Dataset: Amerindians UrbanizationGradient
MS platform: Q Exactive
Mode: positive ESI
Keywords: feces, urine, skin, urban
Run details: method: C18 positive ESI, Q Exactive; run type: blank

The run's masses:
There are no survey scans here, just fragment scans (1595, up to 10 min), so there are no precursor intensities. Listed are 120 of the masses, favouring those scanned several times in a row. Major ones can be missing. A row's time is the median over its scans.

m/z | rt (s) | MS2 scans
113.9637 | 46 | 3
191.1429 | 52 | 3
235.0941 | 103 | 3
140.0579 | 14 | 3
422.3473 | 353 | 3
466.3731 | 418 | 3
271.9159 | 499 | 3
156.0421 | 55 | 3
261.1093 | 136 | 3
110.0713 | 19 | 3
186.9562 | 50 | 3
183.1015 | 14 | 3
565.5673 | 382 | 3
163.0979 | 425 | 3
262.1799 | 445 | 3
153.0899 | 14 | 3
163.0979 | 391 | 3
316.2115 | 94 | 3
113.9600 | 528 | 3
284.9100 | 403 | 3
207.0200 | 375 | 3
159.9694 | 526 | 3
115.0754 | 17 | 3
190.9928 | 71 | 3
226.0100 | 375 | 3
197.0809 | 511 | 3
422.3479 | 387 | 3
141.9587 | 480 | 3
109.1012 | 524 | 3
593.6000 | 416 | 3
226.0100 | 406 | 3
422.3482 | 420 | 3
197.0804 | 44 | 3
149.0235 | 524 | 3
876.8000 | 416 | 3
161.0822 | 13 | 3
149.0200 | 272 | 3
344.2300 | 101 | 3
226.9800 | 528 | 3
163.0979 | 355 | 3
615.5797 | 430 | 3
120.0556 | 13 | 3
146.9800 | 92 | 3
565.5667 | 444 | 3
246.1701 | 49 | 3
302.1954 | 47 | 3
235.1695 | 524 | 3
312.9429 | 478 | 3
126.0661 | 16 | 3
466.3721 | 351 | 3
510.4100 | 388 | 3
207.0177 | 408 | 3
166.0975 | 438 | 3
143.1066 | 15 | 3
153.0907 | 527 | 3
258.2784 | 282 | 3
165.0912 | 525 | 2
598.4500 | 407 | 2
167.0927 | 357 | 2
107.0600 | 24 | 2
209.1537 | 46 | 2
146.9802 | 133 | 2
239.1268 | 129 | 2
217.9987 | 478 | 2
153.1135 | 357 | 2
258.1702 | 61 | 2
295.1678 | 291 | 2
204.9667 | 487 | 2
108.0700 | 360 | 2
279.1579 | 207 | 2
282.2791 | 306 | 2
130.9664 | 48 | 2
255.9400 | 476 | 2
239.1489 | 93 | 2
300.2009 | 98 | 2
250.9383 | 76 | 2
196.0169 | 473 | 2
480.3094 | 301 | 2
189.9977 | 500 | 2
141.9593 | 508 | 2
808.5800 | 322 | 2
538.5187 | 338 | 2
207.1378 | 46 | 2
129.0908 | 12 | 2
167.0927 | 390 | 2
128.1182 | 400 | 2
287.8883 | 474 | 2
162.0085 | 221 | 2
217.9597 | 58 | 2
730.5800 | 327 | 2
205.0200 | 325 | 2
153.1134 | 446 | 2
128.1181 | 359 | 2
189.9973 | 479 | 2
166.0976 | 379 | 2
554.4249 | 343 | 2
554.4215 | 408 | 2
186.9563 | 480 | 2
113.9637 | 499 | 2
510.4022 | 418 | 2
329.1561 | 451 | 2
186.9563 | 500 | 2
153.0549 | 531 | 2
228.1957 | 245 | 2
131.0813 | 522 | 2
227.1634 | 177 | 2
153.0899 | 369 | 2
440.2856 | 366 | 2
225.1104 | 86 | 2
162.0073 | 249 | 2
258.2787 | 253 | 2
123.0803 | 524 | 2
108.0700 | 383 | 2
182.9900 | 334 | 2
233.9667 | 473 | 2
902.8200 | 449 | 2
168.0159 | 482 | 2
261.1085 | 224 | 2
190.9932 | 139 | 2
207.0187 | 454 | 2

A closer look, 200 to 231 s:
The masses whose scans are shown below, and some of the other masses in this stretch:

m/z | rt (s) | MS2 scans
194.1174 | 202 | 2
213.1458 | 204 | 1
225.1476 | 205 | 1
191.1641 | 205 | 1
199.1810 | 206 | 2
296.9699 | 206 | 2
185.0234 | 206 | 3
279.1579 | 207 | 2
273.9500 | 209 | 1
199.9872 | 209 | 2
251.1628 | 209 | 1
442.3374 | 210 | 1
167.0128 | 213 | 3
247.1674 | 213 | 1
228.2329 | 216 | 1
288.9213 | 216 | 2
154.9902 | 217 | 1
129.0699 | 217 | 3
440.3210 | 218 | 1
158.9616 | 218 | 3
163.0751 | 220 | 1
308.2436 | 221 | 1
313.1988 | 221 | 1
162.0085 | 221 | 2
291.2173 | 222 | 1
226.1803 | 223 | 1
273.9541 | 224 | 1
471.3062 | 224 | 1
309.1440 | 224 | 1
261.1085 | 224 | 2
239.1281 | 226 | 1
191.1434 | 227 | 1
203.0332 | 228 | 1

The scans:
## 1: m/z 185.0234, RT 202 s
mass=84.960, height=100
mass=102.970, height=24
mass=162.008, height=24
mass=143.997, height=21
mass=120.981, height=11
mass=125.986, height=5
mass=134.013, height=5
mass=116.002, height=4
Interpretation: Reads as calcium adduct ion (CaC5H9N2O3+). Confidence 0.93.

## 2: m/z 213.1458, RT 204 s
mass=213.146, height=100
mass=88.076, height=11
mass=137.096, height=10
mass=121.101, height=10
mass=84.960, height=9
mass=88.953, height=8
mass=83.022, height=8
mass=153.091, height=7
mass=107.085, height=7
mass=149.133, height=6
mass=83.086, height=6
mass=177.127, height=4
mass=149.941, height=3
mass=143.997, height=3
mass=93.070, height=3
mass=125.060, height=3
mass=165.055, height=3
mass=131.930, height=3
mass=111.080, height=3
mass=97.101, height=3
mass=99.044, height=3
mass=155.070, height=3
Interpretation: Unassigned.

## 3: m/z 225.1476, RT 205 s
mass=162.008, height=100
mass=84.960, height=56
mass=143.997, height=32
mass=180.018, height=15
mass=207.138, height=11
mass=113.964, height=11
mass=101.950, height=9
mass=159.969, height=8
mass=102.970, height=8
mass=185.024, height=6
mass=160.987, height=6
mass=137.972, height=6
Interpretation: Ion formula probably C13H21O3+. This scan alone may not settle the call. Much of the strong signal is not assigned to this ion.

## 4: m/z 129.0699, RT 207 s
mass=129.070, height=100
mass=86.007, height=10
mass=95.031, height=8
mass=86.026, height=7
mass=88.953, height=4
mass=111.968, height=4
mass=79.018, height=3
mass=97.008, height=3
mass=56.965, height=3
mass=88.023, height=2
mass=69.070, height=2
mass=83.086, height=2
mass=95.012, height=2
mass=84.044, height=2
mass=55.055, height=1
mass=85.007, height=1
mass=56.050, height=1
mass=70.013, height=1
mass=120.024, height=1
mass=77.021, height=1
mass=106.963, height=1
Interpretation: Ion formula probably C10H9+.

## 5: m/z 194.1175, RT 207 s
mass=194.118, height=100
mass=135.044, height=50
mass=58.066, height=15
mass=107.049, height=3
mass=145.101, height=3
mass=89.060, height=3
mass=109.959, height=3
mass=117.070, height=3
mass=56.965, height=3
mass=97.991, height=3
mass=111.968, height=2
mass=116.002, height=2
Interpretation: Tentatively (4-carboxyphenyl)methyl-trimethylazanium, C[N+](C)(C)Cc1ccc(C(=O)O)cc1 (C11H16NO2, [M]+). Confidence 0.55.
Ranked candidates for C11H16NO2 [M]+: (4-carboxyphenyl)methyl-trimethylazanium, C[N+](C)(C)Cc1ccc(C(=O)O)cc1, p=0.55 | (3-carboxyphenyl)methyl-trimethylazanium, C[N+](C)(C)Cc1cccc(C(=O)O)c1, p=0.06 | something else, p=0.39
Peak assignments: 194.118 precursor | 135.044 C8H7O2+ (C3H9N lost) | 117.070 C9H9+ (C2H7NO2 lost) | 107.049 C7H7O+ (C4H9NO lost) | 58.066 C3H8N+

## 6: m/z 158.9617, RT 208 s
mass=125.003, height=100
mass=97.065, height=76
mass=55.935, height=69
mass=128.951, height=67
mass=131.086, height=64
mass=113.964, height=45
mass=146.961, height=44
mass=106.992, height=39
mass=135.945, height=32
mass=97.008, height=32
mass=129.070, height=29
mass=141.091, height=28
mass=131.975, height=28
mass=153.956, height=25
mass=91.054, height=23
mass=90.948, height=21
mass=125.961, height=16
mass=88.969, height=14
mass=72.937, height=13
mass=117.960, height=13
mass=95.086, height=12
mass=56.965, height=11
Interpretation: Likely salt cluster ion. Confidence 0.97.

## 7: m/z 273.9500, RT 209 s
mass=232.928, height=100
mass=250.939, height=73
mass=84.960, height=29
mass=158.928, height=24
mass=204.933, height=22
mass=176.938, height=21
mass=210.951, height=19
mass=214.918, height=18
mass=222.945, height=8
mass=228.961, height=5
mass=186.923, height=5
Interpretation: Likely inorganic or metal-containing ion. Confidence 0.80.

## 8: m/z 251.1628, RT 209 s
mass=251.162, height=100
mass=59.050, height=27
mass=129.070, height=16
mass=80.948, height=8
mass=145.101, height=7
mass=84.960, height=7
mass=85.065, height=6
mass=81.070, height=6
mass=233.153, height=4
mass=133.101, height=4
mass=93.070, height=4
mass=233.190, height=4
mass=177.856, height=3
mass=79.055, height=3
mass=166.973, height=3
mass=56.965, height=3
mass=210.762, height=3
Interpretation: Mass differences fit H2O to 233.153. Tentative formulas, best first: C15H23O3+ 0.65. If C15H23O3+: peaks explained: 233.153 C15H21O2+, 145.101 C11H13+, 133.101 C10H13+, 129.070 C10H9+, 93.070 C7H9+, 85.065 C5H9O+, 81.070 C6H9+, 79.055 C6H7+, 59.050 C3H7O+.

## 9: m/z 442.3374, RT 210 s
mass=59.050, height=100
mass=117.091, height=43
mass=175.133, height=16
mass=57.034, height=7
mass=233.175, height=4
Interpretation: Likely PPG (7), CC(O)COC(C)COC(C)COC(C)COC(C)COC(C)COC(C)CO (C21H44O8, [M+NH4]+). Confidence 0.86. Class: Organooxygen compounds.
Ranked candidates for C21H44O8 [M+NH4]+: PPG (7), CC(O)COC(C)COC(C)COC(C)COC(C)COC(C)COC(C)CO, p=0.86 | CC(O)COCC(C)OCC(C)OCC(C)OCC(C)OCC(C)OCC(C)O, p=0.03 | something else, p=0.11
Peak assignments: 233.175 C12H25O4+ | 175.133 C9H19O3+ | 117.091 C6H13O2+ | 59.050 C3H7O+ | 57.034 C3H5O+

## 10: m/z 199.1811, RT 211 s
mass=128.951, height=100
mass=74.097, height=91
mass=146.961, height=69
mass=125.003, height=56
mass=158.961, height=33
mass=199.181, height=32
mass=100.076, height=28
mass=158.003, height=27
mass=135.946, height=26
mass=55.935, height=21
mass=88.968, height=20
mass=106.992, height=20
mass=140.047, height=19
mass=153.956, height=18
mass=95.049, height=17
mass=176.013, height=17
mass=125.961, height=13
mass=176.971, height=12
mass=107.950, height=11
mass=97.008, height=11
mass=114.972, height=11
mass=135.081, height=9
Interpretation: Ion formula probably C11H23N2O+. This spectrum alone may not be enough to confirm it. Much of the strong signal is not assigned to this ion.

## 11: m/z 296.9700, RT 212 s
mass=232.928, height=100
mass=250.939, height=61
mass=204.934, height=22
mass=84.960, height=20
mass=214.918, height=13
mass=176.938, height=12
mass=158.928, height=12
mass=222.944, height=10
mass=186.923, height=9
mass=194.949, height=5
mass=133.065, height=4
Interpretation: Likely inorganic or metal-containing ion. Confidence 0.80.

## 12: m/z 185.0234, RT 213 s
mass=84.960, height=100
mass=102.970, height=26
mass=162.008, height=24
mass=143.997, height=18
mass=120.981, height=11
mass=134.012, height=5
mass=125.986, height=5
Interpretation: Reads as calcium adduct ion (CaC5H9N2O3+). Confidence 0.93.

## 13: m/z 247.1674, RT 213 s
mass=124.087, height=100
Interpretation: The ion is C12H19N6+. This scan alone may not settle the call. Confidence 0.90.
Peak assignments: 124.087 C6H10N3+

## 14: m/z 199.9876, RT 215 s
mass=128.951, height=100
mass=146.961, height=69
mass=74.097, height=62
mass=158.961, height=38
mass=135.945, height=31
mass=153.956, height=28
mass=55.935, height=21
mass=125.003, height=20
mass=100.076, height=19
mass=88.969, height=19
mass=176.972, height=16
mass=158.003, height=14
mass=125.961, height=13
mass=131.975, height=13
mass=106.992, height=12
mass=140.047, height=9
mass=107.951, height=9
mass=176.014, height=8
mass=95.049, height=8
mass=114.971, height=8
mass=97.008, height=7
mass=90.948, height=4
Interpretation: Likely inorganic or metal-containing ion. Confidence 0.80.

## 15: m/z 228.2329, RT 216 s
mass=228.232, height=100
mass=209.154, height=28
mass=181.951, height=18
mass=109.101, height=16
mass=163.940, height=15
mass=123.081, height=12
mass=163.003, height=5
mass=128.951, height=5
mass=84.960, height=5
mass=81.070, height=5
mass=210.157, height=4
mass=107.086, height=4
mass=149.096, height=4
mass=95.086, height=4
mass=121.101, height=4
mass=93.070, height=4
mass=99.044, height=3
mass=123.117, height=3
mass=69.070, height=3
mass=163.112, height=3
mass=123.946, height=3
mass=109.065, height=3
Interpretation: Ion formula probably C14H30NO+. This scan alone may not settle the call.

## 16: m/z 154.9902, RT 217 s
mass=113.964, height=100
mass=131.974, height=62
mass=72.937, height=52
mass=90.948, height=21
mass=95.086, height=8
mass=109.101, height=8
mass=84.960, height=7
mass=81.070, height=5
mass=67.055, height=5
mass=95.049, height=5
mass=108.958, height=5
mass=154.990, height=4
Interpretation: Likely inorganic or metal-containing ion. Confidence 0.80.

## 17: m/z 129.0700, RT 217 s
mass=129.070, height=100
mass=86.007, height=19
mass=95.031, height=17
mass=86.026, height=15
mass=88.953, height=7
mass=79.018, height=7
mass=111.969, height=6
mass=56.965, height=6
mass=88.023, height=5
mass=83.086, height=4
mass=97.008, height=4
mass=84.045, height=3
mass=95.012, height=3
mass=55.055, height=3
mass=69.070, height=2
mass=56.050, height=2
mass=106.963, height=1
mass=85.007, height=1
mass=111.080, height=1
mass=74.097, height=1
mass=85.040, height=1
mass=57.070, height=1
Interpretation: Ion formula probably C10H9+.

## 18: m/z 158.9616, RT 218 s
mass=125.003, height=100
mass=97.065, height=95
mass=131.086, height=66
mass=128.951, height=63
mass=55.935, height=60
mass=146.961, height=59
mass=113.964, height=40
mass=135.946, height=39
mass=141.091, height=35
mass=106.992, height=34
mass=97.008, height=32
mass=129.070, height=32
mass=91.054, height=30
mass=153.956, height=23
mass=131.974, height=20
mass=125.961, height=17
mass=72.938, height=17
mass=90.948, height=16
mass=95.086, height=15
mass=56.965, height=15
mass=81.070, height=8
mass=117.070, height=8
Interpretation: Likely salt cluster ion. Confidence 0.97.

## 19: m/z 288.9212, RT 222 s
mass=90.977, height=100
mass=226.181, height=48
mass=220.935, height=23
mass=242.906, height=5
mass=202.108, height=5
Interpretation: Likely inorganic or metal-containing ion. This scan alone may not settle the call. Confidence 0.77.

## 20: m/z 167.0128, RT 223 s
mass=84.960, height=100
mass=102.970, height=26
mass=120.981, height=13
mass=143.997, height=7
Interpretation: Likely inorganic or metal-containing ion. Confidence 0.80.

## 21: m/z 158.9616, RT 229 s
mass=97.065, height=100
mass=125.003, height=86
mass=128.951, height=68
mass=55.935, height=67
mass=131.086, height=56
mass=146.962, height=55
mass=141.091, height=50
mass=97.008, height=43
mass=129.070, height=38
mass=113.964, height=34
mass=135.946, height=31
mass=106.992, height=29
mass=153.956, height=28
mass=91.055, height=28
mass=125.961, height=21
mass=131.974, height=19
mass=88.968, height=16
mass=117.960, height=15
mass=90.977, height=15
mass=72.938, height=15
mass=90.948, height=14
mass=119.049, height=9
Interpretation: Likely salt cluster ion. Confidence 0.97.

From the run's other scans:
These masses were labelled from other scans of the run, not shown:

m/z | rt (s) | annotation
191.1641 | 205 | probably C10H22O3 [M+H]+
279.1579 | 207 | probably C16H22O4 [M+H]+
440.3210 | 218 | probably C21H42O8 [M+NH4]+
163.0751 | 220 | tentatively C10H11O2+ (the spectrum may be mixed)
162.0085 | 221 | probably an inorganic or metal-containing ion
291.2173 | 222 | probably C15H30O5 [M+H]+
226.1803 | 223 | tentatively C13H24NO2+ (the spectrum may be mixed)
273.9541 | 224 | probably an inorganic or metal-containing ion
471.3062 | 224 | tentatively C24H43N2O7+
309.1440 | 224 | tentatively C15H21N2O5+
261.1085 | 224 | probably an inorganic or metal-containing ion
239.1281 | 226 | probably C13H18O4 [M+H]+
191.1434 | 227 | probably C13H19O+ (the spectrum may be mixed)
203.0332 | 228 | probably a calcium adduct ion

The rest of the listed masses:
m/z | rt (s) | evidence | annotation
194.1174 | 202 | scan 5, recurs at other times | tentatively (4-carboxyphenyl)methyl-trimethylazanium, C11H16NO2 [M]+, usually a lab contaminant (perhaps background, or a peak's tail)
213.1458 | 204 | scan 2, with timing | probably [M+Na]+ of the molecule that gives 191.1641 (C10H22O3)
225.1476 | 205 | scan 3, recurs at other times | tentatively C13H21O3+ (the spectrum may be mixed) (perhaps background, or a peak's tail)
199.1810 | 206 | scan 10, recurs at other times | tentatively C11H23N2O+ (the spectrum may be mixed) (perhaps background, or a peak's tail)
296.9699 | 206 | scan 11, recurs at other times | probably an inorganic or metal-containing ion (perhaps background, or a peak's tail)
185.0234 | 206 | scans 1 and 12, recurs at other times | probably a calcium adduct ion (perhaps background, or a peak's tail)
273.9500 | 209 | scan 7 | probably an inorganic or metal-containing ion
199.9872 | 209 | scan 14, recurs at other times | probably an inorganic or metal-containing ion (perhaps background, or a peak's tail)
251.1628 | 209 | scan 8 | unknown
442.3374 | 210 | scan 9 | likely PPG (7), C21H44O8 [M+NH4]+, usually a lab contaminant
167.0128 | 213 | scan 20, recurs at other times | probably an inorganic or metal-containing ion (perhaps background, or a peak's tail)
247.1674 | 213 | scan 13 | probably C12H19N6+
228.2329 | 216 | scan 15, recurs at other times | tentatively C14H30NO+ (perhaps background, or a peak's tail)
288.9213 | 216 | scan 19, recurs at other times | probably an inorganic or metal-containing ion (perhaps background, or a peak's tail)
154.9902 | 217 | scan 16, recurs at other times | probably an inorganic or metal-containing ion (perhaps background, or a peak's tail)
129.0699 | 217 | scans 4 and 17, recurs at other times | tentatively C10H9+ (perhaps background, or a peak's tail)
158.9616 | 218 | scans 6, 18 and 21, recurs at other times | probably a salt cluster ion (perhaps background, or a peak's tail)
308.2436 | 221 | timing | probably [M+NH4]+ of the molecule that gives 291.2173 (C15H30O5)
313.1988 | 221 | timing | probably [M+Na]+ of the molecule that gives 291.2173 (C15H30O5)

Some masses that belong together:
- At 205 s, 2 masses probably come from one molecule, C10H22O3: 191.1641 [M+H]+ and 213.1458 [M+Na]+.
- At 222 s, 3 masses probably come from one molecule, C15H30O5: 291.2173 [M+H]+, 313.1988 [M+Na]+ and 308.2436 [M+NH4]+.